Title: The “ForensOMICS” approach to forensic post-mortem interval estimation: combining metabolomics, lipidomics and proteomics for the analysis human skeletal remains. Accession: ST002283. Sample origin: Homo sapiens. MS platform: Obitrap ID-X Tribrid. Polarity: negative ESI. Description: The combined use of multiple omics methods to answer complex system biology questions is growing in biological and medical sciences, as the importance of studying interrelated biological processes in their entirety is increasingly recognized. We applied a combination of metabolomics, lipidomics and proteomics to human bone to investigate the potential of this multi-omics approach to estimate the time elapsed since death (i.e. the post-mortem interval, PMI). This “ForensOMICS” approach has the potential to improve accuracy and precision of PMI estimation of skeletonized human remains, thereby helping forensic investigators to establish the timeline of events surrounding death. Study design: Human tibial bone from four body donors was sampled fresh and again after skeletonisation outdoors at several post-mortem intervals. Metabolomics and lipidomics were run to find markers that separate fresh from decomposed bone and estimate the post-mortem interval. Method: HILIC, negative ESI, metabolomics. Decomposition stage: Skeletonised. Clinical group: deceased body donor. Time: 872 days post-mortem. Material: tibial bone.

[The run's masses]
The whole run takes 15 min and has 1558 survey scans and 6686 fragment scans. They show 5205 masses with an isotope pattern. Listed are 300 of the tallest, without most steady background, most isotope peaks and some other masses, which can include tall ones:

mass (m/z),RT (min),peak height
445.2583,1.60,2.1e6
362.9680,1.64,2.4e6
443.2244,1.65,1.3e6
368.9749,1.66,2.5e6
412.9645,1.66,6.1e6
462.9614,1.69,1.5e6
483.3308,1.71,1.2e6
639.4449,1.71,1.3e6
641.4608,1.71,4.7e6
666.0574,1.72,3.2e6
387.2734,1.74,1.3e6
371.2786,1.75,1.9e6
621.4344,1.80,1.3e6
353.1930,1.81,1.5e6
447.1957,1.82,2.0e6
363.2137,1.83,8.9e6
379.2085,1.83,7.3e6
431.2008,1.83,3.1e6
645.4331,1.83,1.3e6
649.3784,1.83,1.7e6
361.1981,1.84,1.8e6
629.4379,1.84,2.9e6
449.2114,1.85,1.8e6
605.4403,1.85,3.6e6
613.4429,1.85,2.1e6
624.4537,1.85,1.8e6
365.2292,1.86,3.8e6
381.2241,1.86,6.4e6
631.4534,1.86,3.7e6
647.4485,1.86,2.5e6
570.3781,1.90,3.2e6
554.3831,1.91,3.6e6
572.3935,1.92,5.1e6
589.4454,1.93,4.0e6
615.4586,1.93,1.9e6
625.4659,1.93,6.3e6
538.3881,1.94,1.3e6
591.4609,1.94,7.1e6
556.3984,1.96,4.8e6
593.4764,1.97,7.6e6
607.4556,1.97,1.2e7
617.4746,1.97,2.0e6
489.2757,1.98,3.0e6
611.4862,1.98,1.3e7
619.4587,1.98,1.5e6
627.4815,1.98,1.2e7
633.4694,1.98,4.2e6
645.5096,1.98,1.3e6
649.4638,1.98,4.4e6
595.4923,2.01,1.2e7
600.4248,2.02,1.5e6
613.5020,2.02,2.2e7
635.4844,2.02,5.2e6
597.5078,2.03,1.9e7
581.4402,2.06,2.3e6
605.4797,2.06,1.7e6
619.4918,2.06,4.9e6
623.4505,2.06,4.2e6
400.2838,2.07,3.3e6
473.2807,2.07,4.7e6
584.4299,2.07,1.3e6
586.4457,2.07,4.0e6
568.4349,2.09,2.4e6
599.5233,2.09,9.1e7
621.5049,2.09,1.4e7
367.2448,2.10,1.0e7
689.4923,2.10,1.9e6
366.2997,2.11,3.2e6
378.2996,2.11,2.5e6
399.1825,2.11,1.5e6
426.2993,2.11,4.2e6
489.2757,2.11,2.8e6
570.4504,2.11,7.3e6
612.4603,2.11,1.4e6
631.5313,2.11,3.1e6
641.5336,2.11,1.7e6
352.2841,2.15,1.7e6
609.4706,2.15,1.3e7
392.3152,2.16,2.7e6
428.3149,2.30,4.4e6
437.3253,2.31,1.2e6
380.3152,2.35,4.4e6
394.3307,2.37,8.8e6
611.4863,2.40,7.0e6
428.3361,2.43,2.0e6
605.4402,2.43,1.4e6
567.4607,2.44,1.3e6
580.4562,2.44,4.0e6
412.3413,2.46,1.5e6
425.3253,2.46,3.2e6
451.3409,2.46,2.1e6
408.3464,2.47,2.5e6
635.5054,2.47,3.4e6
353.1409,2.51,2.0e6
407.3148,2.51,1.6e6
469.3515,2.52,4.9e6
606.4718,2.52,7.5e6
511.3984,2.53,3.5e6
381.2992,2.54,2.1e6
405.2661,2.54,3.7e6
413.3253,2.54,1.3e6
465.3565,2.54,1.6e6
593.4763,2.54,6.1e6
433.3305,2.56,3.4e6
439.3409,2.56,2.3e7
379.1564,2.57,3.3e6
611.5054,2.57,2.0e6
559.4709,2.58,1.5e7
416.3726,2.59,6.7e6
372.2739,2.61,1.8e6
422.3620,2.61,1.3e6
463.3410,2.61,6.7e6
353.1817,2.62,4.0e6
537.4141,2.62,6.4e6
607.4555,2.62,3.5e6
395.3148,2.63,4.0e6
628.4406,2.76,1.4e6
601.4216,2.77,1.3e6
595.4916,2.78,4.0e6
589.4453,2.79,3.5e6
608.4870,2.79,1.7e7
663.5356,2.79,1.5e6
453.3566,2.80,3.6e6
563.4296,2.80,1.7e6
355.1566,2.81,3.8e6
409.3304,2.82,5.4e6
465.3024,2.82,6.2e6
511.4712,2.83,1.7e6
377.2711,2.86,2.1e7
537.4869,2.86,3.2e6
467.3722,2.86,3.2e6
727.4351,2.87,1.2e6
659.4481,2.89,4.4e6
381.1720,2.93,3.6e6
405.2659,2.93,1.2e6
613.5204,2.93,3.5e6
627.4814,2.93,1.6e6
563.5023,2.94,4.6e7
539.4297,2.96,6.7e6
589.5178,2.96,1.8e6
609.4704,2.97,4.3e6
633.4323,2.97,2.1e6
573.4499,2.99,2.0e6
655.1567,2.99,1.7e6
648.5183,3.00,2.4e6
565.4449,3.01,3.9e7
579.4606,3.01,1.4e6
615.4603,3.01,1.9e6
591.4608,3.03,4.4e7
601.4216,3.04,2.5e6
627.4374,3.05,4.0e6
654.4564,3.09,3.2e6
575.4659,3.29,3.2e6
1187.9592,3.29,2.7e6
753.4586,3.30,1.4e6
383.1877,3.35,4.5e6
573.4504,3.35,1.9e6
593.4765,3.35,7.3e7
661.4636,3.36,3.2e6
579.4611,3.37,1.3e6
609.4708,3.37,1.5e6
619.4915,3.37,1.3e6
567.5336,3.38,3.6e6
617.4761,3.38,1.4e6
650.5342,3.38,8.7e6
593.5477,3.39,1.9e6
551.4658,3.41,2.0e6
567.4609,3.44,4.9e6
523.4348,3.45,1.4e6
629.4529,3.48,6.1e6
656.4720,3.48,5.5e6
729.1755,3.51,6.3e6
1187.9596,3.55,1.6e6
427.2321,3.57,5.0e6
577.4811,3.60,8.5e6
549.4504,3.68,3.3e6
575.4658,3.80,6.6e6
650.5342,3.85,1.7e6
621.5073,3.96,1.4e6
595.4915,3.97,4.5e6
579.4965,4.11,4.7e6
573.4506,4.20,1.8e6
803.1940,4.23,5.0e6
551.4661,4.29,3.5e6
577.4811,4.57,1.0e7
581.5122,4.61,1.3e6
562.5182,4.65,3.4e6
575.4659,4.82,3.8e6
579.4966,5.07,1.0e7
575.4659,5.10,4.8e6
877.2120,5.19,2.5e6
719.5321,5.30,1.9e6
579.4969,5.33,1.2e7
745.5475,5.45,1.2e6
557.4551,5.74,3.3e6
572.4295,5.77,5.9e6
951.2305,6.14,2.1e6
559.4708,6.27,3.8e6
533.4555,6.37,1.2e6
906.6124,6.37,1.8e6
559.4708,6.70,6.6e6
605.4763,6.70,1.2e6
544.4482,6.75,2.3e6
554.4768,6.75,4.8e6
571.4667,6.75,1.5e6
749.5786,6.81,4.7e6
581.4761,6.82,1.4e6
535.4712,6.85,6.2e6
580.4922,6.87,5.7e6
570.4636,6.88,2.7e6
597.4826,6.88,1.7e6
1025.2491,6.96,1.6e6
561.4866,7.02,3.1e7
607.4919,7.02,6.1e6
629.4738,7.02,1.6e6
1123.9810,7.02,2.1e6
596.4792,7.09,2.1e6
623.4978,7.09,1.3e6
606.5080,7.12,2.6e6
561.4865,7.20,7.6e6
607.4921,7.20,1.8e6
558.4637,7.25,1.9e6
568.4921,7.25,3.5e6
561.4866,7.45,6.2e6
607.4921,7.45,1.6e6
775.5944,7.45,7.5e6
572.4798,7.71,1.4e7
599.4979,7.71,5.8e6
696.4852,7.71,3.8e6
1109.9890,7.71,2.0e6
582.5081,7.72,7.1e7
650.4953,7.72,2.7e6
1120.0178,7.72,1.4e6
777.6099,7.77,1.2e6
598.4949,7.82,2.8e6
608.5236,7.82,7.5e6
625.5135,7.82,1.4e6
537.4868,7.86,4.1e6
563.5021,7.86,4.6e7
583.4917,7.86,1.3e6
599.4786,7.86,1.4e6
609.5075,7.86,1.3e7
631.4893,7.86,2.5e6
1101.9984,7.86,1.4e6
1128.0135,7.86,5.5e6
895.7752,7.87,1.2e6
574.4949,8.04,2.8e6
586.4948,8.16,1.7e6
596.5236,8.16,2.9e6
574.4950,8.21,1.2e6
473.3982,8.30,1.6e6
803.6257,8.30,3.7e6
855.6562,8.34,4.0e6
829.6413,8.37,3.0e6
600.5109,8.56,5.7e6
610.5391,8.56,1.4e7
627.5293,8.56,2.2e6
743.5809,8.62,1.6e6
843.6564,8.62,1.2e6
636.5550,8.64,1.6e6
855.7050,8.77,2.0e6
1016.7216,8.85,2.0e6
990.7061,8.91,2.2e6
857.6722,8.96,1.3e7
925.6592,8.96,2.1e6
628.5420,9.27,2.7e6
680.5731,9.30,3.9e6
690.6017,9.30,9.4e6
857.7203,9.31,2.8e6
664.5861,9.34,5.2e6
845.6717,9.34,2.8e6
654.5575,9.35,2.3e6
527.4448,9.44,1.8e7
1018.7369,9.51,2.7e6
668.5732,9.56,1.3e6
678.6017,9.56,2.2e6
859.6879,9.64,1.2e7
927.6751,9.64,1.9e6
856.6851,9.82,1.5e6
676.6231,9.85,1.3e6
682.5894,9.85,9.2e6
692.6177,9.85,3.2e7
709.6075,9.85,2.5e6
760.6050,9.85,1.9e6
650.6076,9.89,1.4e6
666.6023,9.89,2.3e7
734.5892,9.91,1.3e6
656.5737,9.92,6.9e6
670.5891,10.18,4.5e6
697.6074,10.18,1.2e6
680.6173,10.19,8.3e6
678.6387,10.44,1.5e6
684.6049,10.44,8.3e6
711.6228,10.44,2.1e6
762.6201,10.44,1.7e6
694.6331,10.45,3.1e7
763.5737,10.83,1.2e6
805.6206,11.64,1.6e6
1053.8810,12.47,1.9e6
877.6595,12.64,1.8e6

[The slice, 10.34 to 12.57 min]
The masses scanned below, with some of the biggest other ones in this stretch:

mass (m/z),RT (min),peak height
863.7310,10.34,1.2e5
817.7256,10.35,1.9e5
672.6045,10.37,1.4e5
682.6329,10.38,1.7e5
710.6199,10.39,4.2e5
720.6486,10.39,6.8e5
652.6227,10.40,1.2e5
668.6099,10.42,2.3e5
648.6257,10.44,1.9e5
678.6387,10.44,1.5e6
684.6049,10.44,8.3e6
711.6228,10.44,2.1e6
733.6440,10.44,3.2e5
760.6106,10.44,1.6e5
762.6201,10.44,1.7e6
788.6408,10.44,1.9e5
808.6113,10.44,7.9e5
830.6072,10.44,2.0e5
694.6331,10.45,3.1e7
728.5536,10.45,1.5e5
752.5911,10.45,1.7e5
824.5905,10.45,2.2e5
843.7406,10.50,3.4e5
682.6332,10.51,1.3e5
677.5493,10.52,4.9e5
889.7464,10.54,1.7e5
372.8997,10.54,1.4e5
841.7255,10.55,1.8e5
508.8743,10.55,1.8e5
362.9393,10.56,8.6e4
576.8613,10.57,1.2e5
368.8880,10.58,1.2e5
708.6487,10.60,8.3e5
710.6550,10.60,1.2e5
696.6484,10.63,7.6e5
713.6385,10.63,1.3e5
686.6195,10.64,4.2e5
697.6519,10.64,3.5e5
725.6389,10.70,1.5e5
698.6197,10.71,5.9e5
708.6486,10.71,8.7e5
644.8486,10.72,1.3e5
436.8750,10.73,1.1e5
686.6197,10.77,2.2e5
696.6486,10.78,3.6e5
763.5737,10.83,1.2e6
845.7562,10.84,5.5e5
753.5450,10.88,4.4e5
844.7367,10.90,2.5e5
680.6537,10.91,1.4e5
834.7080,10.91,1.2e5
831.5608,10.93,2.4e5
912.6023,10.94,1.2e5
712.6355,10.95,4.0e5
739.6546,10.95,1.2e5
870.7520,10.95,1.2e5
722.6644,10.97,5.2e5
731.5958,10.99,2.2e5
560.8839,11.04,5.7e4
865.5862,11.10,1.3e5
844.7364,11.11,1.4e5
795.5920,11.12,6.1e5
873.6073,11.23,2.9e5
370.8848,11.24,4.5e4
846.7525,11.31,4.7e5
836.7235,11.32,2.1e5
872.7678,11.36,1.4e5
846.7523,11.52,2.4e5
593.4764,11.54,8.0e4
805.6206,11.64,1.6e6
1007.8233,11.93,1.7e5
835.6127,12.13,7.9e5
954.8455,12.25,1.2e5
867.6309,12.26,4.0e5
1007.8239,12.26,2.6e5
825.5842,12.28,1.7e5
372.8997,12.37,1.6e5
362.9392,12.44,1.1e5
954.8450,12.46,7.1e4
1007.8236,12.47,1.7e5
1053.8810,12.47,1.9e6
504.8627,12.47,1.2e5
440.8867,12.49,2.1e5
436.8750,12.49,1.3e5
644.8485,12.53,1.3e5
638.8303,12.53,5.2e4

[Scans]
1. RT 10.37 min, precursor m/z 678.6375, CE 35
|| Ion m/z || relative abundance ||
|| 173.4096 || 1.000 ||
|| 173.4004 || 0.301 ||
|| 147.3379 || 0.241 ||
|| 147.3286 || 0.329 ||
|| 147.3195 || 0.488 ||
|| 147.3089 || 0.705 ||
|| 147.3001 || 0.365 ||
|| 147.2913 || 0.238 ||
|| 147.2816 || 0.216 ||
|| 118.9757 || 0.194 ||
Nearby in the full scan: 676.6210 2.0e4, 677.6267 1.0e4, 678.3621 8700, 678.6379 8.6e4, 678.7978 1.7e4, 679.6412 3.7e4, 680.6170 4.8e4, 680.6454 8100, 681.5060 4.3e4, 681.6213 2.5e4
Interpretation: Ion formula probably C43H84NO4-. A better scan would help confirm this. Much of the strong signal is not assigned to this ion.

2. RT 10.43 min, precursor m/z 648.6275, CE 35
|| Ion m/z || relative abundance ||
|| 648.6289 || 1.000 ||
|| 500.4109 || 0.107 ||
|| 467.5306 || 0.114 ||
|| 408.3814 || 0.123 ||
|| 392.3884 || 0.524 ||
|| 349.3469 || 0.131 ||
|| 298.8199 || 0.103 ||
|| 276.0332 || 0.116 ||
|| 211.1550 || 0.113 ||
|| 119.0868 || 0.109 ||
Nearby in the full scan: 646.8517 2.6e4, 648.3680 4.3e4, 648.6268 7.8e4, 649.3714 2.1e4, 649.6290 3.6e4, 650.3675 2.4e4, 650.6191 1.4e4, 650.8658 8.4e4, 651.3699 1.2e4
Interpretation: A weak lead: Cer 42:1;O2, C42H83NO3, [M-H]-. Estimated probability 0.69.
Fragment ions: 119.0868 C9H11- | 349.3469 C24H45O- | 392.3884 C26H50NO- | 408.3814 C26H50NO2- | 648.6289 C42H82NO3- (precursor)

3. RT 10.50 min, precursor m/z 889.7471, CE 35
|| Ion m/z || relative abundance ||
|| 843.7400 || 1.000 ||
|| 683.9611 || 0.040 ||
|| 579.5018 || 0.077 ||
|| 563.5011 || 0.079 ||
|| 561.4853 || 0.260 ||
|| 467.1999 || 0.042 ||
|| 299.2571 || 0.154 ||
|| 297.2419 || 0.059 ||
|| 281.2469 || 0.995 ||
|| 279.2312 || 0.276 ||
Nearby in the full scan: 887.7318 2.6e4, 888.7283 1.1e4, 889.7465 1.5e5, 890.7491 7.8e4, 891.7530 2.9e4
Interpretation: Ion formula probably C55H101O8-. Estimated probability 0.63.
Fragment ions: 279.2312 C18H31O2- | 281.2469 C18H33O2- | 297.2419 C18H33O3- | 299.2571 C18H35O3- | 561.4853 C36H65O4- | 563.5011 C36H67O4- | 579.5018 C36H67O5- | 843.7400 C54H99O6-

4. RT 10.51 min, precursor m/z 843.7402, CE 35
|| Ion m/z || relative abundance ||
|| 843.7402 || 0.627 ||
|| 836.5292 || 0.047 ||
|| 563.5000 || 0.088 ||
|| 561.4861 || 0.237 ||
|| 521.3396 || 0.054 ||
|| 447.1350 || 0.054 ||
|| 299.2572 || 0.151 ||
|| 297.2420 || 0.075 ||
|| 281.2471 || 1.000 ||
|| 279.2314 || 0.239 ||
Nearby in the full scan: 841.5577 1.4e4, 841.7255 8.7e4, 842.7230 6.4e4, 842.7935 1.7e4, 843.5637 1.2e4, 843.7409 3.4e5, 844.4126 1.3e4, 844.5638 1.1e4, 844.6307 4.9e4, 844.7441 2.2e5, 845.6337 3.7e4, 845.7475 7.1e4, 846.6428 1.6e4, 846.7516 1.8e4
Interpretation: Ion formula probably C54H99O6-. Estimated probability 0.76.
Fragment ions: 279.2314 C18H31O2- | 281.2471 C18H33O2- | 297.2420 C18H33O3- | 299.2572 C18H35O3- | 561.4861 C36H65O4- | 563.5000 C36H67O4- | 843.7402 C54H99O6- (precursor)

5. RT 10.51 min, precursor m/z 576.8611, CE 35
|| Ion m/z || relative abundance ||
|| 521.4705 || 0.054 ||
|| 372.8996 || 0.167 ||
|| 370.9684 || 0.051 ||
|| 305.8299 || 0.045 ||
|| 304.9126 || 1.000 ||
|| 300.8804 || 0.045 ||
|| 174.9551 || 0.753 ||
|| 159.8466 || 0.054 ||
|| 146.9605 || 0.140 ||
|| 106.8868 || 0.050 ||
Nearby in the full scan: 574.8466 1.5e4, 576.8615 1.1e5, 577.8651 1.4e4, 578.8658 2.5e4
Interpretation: Reads as inorganic or metal-containing ion. Estimated probability 0.80.

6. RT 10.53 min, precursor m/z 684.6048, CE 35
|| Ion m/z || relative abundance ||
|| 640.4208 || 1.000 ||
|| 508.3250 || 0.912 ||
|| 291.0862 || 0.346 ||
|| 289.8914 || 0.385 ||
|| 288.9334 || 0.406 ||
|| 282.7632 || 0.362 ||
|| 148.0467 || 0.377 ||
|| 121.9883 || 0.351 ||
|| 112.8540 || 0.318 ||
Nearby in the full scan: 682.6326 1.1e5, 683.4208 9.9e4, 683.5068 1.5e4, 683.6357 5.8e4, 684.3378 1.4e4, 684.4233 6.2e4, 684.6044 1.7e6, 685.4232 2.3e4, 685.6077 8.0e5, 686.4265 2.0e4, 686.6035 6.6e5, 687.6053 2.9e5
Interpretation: Appears at about the same time as scan 2, and the two masses fit one molecule, C42H83NO3, as [M-H]- there and [M+Cl]- here. So this ion is probably C42H83ClNO3-.

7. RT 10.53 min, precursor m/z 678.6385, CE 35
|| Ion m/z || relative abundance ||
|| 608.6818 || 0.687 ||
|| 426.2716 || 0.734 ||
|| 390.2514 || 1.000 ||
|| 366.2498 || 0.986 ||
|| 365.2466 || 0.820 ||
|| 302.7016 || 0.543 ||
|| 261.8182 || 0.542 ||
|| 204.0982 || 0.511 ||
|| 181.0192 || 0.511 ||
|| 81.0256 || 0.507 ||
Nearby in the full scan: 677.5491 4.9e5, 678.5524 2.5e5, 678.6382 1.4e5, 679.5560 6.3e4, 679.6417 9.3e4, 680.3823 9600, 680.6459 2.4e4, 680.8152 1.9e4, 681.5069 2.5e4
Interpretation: Ion formula probably C43H84NO4-. A better scan would help confirm this. The spectrum may be mixed.

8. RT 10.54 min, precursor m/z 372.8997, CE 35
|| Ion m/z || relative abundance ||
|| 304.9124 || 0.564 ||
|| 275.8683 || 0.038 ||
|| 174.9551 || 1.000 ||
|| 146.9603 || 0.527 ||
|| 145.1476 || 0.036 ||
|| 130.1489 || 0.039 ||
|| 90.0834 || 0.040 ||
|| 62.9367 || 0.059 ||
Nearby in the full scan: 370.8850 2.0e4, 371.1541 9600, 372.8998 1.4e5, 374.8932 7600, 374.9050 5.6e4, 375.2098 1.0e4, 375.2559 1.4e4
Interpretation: Reads as inorganic or metal-containing ion. Estimated probability 0.80.

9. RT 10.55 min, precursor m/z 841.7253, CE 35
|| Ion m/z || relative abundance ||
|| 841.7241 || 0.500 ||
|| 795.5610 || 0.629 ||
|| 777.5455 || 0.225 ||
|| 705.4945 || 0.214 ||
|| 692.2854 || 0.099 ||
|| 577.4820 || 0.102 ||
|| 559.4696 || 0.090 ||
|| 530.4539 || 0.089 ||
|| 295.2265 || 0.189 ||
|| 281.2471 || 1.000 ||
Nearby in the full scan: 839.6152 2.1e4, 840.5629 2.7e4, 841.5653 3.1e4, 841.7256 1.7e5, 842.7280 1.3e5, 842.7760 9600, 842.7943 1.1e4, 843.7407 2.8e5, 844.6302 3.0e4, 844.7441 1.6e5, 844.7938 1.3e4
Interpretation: A weak lead: Cer 49:1;O5, C49H97NO6, [M+HCOO]-. What was isolated is the M+1 isotope of that ion. Estimated probability 0.53.

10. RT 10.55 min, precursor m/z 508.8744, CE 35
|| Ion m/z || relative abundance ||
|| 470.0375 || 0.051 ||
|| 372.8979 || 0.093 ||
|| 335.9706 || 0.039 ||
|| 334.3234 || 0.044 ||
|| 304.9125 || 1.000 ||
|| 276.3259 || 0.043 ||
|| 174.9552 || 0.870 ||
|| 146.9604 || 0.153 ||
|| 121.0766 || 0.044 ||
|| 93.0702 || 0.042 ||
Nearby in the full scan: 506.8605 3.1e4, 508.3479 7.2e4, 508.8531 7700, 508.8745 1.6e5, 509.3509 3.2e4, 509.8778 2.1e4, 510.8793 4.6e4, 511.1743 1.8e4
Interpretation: Reads as inorganic or metal-containing ion. Estimated probability 0.80.

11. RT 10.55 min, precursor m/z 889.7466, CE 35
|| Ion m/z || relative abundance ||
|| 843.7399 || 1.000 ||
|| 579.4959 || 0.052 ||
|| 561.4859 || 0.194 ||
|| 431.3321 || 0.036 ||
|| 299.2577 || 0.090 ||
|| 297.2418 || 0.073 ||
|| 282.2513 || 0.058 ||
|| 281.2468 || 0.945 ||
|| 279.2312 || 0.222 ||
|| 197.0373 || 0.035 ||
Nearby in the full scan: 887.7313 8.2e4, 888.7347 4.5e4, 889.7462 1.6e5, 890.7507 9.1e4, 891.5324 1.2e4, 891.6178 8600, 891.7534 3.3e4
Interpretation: Ion formula probably C55H101O8-. Estimated probability 0.63.
Fragment ions: 279.2312 C18H31O2- | 281.2468 C18H33O2- | 297.2418 C18H33O3- | 299.2577 C18H35O3- | 561.4859 C36H65O4- | 579.4959 C36H67O5- | 843.7399 C54H99O6-

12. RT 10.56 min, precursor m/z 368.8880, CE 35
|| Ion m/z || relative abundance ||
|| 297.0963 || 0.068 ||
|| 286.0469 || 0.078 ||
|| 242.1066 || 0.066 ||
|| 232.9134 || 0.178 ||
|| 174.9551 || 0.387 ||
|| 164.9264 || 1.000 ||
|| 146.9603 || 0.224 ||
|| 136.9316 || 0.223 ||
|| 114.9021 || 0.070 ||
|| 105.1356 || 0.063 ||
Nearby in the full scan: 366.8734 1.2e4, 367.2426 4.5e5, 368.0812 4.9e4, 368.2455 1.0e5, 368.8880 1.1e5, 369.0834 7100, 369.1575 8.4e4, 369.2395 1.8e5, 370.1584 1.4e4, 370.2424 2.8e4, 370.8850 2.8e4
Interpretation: Reads as inorganic or metal-containing ion. Estimated probability 0.80. The spectrum may be mixed.

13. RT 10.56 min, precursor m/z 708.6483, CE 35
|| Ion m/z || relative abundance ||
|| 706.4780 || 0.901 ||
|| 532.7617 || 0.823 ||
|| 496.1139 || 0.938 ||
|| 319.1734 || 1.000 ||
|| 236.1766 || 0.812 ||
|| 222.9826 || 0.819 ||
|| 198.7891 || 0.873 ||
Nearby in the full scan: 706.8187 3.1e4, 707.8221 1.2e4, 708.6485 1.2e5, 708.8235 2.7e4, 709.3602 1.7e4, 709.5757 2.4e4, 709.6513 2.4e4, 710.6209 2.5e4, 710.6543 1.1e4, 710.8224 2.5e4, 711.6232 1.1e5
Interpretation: The ion is C44H86NO5-. A better scan would help confirm this. Much of the strong signal is not assigned to this ion.

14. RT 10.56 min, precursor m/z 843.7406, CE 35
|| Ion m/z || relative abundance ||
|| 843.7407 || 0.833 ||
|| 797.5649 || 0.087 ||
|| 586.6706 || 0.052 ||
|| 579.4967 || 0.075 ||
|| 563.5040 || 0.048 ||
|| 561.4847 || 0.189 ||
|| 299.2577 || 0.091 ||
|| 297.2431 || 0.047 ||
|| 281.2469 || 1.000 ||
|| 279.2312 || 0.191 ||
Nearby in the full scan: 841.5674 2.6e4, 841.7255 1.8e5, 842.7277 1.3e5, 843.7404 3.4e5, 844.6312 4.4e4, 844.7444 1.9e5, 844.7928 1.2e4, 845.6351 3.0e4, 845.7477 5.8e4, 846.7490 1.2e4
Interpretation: C54H99O6-; most likely C54H100O6 as [M-H]-. No structure assigned. Estimated probability 0.74.
Chance of each structure for C54H100O6 [M-H]-: CCCCCCCCC=CCCCCCCCC(=O)OC(CC=CCCCCCCCC(=O)OC(CCCCCC)CCCCCCCCCCC(=O)O)CCCCCC (0.50) | 9,10-bis[[(Z)-octadec-9-enoyl]oxy]octadecanoic acid, CCCCCCCCC=CCCCCCCCC(=O)OC(CCCCCCCC)C(CCCCCCCC(=O)O)OC(=O)CCCCCCCC=CCCCCCCCC (0.06) | something else (0.44)
Fragment ions: 279.2312 C18H31O2- | 281.2469 C18H33O2- | 297.2431 C18H33O3- | 299.2577 C18H35O3- | 561.4847 C36H65O4- | 563.5040 C36H67O4- | 579.4967 C36H67O5- | 843.7407 C54H99O6- (precursor)

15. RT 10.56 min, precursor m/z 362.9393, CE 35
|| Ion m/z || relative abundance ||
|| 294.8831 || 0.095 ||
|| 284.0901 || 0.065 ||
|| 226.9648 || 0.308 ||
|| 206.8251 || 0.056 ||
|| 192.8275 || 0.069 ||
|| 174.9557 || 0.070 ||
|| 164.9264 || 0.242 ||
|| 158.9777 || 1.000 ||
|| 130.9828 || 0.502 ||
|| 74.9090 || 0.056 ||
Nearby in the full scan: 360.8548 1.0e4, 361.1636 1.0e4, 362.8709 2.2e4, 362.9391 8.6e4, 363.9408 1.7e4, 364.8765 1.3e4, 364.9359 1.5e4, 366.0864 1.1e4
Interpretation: Reads as inorganic or metal-containing ion. Estimated probability 0.80.

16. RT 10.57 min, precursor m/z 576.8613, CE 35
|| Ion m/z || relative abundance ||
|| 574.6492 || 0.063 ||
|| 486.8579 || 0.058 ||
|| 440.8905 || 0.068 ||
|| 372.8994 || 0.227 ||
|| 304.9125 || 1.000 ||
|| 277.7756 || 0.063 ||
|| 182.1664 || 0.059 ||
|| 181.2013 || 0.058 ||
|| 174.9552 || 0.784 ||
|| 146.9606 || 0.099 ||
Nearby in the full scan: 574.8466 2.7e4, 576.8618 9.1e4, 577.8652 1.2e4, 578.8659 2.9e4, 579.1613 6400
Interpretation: Reads as inorganic or metal-containing ion. Estimated probability 0.80.

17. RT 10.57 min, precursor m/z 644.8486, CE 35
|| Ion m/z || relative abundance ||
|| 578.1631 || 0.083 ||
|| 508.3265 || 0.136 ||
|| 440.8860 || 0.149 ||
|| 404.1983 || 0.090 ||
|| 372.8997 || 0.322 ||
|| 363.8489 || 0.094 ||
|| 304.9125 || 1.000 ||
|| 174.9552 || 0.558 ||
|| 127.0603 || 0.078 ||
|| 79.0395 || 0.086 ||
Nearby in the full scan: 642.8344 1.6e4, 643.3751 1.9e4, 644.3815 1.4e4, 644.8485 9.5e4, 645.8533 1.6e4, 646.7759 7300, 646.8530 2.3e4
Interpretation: Reads as inorganic or metal-containing ion. Estimated probability 0.80.

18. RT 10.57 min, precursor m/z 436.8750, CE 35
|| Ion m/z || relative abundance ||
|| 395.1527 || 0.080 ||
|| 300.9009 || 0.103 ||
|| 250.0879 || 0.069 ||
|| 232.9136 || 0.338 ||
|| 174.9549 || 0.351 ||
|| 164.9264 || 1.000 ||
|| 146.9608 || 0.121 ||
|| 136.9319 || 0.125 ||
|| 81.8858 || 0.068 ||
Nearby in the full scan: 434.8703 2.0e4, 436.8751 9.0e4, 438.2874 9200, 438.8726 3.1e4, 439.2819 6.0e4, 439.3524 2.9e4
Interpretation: Reads as inorganic or metal-containing ion. Estimated probability 0.80.

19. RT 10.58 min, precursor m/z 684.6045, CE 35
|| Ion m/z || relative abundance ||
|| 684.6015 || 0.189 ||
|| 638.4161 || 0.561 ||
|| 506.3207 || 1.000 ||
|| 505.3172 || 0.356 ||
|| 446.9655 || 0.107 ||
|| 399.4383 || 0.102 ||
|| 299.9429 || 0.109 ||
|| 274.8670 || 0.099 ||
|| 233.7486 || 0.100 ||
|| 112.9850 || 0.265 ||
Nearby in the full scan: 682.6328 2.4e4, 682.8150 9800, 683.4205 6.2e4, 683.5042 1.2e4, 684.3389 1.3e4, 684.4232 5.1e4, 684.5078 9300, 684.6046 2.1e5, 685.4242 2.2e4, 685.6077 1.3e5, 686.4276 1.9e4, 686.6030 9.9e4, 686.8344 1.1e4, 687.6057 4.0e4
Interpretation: Appears at about the same time as scan 2, and together they fit one molecule, C42H83NO3, as [M-H]- there and [M+Cl]- here. The ion is then C42H83ClNO3-.

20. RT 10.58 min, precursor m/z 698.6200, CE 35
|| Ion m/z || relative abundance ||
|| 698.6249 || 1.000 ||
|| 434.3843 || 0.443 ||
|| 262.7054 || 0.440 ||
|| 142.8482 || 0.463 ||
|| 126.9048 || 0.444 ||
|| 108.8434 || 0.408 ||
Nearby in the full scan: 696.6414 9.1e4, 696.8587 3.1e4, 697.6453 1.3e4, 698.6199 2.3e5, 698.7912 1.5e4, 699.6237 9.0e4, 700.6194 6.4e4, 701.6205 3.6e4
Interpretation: Reads as inorganic or metal-containing ion. Estimated probability 0.65.

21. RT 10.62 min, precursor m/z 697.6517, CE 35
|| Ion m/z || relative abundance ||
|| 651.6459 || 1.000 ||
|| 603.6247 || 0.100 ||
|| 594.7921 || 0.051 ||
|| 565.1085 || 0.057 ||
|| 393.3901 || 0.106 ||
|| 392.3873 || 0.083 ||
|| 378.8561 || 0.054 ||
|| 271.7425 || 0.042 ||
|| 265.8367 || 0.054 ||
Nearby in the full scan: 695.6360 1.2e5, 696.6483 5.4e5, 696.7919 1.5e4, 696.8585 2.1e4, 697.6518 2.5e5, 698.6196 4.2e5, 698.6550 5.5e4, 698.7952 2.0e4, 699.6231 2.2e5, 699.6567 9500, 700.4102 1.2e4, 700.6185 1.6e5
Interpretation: Reads as inorganic or metal-containing ion. Estimated probability 0.80.

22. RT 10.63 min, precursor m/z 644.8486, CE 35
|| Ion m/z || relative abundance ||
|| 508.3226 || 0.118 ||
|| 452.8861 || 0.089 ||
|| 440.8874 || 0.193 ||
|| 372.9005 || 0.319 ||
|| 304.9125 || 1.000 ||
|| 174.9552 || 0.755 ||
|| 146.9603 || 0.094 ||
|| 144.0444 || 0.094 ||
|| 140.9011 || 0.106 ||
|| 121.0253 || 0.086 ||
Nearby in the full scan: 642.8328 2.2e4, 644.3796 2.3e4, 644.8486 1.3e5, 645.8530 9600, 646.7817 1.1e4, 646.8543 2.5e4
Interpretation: Reads as inorganic or metal-containing ion. Estimated probability 0.80.

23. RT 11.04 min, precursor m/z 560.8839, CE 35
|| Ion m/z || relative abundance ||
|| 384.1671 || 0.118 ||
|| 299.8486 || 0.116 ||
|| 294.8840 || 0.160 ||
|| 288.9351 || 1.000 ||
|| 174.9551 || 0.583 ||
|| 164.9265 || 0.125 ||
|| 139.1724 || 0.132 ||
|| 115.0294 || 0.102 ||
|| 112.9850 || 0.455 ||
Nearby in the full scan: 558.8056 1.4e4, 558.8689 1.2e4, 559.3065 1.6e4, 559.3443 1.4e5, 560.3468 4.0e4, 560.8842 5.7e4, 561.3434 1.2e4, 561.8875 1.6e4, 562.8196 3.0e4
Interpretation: Reads as inorganic or metal-containing ion. Estimated probability 0.80.

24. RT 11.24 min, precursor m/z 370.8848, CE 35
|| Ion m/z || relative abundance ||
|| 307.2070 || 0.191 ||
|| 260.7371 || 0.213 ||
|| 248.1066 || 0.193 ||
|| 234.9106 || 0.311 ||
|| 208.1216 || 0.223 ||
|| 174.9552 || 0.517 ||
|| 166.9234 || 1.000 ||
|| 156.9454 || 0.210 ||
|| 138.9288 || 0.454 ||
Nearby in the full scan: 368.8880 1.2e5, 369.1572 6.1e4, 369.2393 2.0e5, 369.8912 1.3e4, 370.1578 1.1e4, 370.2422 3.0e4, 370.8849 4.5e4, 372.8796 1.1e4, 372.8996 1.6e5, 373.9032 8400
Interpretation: Reads as inorganic or metal-containing ion. Estimated probability 0.80.

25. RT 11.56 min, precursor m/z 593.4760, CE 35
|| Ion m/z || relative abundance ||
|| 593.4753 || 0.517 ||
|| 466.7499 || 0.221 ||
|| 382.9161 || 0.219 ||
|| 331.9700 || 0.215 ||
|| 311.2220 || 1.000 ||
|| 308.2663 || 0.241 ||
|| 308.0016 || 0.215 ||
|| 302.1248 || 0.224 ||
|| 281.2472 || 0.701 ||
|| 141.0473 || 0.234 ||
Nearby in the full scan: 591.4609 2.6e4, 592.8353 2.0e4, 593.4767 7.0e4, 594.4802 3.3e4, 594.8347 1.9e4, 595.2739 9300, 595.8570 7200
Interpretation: Ion formula probably C36H65O6-.

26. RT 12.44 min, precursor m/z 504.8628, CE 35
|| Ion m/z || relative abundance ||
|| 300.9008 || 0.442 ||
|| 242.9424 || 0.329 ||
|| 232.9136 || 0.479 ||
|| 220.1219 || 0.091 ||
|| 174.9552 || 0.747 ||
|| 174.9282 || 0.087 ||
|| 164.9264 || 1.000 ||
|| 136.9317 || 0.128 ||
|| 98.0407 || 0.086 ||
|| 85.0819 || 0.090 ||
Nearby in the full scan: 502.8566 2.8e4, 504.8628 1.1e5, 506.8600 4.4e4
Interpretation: Reads as inorganic or metal-containing ion. Estimated probability 0.80.

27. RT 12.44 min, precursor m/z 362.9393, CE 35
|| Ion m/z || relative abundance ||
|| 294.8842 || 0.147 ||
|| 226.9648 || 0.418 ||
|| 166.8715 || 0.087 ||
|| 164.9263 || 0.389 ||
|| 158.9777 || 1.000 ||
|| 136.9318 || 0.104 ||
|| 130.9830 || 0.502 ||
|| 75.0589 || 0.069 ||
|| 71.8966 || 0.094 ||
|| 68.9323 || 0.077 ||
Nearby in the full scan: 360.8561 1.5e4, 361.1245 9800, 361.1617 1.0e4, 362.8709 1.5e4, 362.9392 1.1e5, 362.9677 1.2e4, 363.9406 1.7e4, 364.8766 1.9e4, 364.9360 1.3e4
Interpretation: Reads as inorganic or metal-containing ion. Estimated probability 0.80.

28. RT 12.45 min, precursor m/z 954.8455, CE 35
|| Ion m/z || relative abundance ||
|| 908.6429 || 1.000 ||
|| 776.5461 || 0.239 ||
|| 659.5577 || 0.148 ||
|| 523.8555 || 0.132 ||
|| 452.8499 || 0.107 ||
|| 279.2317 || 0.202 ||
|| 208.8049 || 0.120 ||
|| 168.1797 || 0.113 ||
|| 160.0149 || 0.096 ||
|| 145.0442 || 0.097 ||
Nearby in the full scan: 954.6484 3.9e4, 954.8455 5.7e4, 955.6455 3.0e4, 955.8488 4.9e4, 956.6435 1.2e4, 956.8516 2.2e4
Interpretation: Unknown.

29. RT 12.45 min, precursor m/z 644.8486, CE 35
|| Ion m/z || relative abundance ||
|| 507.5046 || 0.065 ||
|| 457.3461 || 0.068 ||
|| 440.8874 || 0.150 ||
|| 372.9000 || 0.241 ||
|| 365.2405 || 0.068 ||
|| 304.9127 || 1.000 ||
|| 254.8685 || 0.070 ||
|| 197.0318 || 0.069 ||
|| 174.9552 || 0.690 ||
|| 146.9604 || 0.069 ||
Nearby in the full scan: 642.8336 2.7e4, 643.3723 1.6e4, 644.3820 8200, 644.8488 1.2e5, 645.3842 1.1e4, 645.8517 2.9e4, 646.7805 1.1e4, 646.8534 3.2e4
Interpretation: Reads as inorganic or metal-containing ion. Estimated probability 0.80.

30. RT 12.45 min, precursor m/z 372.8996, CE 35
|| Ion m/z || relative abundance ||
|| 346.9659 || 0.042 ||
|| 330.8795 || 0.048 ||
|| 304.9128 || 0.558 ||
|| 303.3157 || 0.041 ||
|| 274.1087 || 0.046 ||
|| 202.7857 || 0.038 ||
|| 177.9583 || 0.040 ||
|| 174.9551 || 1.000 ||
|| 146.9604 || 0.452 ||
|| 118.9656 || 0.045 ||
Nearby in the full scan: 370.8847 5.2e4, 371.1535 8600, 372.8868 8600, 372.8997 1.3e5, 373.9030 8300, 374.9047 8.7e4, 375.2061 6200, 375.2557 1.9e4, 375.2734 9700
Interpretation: Reads as inorganic or metal-containing ion. Estimated probability 0.80.

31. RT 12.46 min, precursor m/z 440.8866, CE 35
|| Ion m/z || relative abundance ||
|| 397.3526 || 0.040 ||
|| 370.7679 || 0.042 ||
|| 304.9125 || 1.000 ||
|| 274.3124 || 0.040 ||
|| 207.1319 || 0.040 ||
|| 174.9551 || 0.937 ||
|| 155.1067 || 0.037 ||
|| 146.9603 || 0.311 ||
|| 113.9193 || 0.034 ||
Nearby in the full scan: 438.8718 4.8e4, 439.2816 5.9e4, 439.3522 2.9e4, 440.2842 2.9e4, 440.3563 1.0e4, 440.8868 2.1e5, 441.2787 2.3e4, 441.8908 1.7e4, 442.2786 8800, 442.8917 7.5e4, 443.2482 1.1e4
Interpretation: Reads as inorganic or metal-containing ion. A better scan would help confirm this. Estimated probability 0.78.

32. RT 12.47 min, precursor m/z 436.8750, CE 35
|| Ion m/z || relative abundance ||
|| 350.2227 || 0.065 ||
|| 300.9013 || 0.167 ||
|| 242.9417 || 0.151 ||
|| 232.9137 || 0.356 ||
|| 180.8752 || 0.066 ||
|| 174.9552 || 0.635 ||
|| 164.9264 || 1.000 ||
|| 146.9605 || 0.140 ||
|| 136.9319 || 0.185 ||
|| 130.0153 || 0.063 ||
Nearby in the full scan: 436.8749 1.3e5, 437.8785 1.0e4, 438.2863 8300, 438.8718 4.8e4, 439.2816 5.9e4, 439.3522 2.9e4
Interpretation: Reads as inorganic or metal-containing ion. Estimated probability 0.80.

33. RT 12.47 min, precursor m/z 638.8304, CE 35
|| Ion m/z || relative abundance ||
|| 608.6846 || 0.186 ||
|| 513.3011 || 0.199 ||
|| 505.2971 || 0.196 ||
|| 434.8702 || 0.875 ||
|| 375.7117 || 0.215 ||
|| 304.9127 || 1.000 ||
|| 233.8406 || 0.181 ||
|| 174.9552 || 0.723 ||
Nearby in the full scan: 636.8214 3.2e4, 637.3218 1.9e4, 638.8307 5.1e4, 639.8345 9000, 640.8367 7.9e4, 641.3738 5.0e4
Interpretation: Reads as inorganic or metal-containing ion. Estimated probability 0.80.

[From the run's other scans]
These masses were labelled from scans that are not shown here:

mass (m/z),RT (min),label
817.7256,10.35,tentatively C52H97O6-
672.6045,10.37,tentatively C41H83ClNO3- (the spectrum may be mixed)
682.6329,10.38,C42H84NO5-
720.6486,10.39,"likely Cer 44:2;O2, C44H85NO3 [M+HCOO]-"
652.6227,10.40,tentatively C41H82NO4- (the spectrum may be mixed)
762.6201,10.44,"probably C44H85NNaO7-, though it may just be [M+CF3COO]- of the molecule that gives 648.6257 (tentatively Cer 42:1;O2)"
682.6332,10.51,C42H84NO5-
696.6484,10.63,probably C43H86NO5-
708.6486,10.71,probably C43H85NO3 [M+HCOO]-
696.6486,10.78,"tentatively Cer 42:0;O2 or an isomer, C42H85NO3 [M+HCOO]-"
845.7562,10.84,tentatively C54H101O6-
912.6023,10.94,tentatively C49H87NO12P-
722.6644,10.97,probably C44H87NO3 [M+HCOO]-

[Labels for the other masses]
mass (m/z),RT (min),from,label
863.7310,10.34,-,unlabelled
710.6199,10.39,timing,probably [M+Cl]- of the molecule that gives 720.6486 (likely Cer 44:2;O2)
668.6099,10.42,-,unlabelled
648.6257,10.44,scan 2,"tentatively Cer 42:1;O2, C42H83NO3 [M-H]-"
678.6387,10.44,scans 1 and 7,tentatively C43H84NO4- (the spectrum may be mixed)
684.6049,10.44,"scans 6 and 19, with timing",probably [M+Cl]- of the molecule that gives 648.6257 (tentatively Cer 42:1;O2)
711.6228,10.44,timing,probably [M+NO3]- of the molecule that gives 648.6257 (tentatively Cer 42:1;O2)
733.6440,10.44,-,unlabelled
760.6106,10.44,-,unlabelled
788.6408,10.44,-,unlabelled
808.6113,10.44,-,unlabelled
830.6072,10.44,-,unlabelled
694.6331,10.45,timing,probably [M+HCOO]- of the molecule that gives 648.6257 (tentatively Cer 42:1;O2)
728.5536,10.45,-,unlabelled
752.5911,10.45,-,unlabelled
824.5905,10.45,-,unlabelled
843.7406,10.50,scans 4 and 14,probably C54H100O6 [M-H]-
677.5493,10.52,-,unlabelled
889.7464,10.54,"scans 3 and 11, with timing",probably [M+HCOO]- of the molecule that gives 843.7406 (C54H100O6)
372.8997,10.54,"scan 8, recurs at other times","probably an inorganic or metal-containing ion (perhaps background, or a peak's tail)"
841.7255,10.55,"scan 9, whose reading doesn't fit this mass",unlabelled
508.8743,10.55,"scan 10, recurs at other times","probably an inorganic or metal-containing ion (perhaps background, or a peak's tail)"
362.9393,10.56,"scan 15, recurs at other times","probably an inorganic or metal-containing ion (perhaps background, or a peak's tail)"
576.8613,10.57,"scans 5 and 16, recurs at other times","probably an inorganic or metal-containing ion (perhaps background, or a peak's tail)"
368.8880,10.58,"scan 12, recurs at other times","probably an inorganic or metal-containing ion (perhaps background, or a peak's tail)"
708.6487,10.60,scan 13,probably C44H86NO5- (the spectrum may be mixed)
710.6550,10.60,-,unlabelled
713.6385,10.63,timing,probably [M+NO3]- of the molecule that gives 696.6484 (C42H85NO3)
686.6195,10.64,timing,probably [M+Cl]- of the molecule that gives 696.6484 (C42H85NO3)
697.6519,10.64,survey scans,probably an isotope peak of 696.6484
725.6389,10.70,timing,probably [M+NO3]- of the molecule that gives 708.6486 (C43H85NO3)
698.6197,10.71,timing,probably [M+Cl]- of the molecule that gives 708.6486 (C43H85NO3)
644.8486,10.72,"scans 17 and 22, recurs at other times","probably an inorganic or metal-containing ion (perhaps background, or a peak's tail)"
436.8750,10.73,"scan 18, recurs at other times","probably an inorganic or metal-containing ion (perhaps background, or a peak's tail)"
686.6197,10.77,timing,probably [M+Cl]- of the molecule that gives 696.6486 (tentatively Cer 42:0;O2 or an isomer)
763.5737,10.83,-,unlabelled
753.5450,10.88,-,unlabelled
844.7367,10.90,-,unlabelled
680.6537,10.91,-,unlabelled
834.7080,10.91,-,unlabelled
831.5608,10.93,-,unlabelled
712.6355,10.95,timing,probably [M+Cl]- of the molecule that gives 722.6644 (C44H87NO3)
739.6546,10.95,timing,probably [M+NO3]- of the molecule that gives 722.6644 (C44H87NO3)
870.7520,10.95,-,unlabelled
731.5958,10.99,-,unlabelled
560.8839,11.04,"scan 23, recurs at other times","probably an inorganic or metal-containing ion (perhaps background, or a peak's tail)"
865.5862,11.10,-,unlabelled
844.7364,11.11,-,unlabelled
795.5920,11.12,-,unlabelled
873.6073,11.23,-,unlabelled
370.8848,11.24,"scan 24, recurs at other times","probably an inorganic or metal-containing ion (perhaps background, or a peak's tail)"
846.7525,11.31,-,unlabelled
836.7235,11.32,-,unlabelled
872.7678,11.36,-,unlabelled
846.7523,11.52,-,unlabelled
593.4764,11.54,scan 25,tentatively C36H65O6-
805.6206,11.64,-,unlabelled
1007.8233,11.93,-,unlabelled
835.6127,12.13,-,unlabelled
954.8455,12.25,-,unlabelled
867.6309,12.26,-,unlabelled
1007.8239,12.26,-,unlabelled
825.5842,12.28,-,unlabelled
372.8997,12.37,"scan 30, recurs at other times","probably an inorganic or metal-containing ion (perhaps background, or a peak's tail)"
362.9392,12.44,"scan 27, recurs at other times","probably an inorganic or metal-containing ion (perhaps background, or a peak's tail)"
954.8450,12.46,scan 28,unlabelled
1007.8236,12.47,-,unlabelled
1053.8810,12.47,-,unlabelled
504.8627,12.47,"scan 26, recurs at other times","probably an inorganic or metal-containing ion (perhaps background, or a peak's tail)"
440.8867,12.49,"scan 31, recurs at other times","probably an inorganic or metal-containing ion (perhaps background, or a peak's tail)"
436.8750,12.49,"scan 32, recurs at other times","probably an inorganic or metal-containing ion (perhaps background, or a peak's tail)"
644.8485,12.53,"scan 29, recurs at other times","probably an inorganic or metal-containing ion (perhaps background, or a peak's tail)"
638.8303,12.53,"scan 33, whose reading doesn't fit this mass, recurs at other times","unlabelled (perhaps background, or a peak's tail)"

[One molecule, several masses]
- At 10.39 min, 2 masses probably come from one molecule, likely Cer 44:2;O2 (C44H85NO3): 720.6486 [M+HCOO]- and 710.6199 [M+Cl]-.
- At 10.44 min, 4 masses probably come from one molecule, tentatively Cer 42:1;O2 (C42H83NO3): 648.6257 [M-H]-, 694.6331 [M+HCOO]-, 684.6049 [M+Cl]- and 711.6228 [M+NO3]-.
- At 10.50 min, 2 masses probably come from one molecule, C54H100O6: 843.7406 [M-H]- and 889.7464 [M+HCOO]-.
- At 10.63 min, 3 masses probably come from one molecule, C42H85NO3: 696.6484 [M+HCOO]-, 686.6195 [M+Cl]- and 713.6385 [M+NO3]-.
- At 10.71 min, 3 masses probably come from one molecule, C43H85NO3: 708.6486 [M+HCOO]-, 698.6197 [M+Cl]- and 725.6389 [M+NO3]-.
- At 10.78 min, 2 masses probably come from one molecule, tentatively Cer 42:0;O2 or an isomer (C42H85NO3): 696.6486 [M+HCOO]- and 686.6197 [M+Cl]-.
- At 10.97 min, 3 masses probably come from one molecule, C44H87NO3: 722.6644 [M+HCOO]-, 712.6355 [M+Cl]- and 739.6546 [M+NO3]-.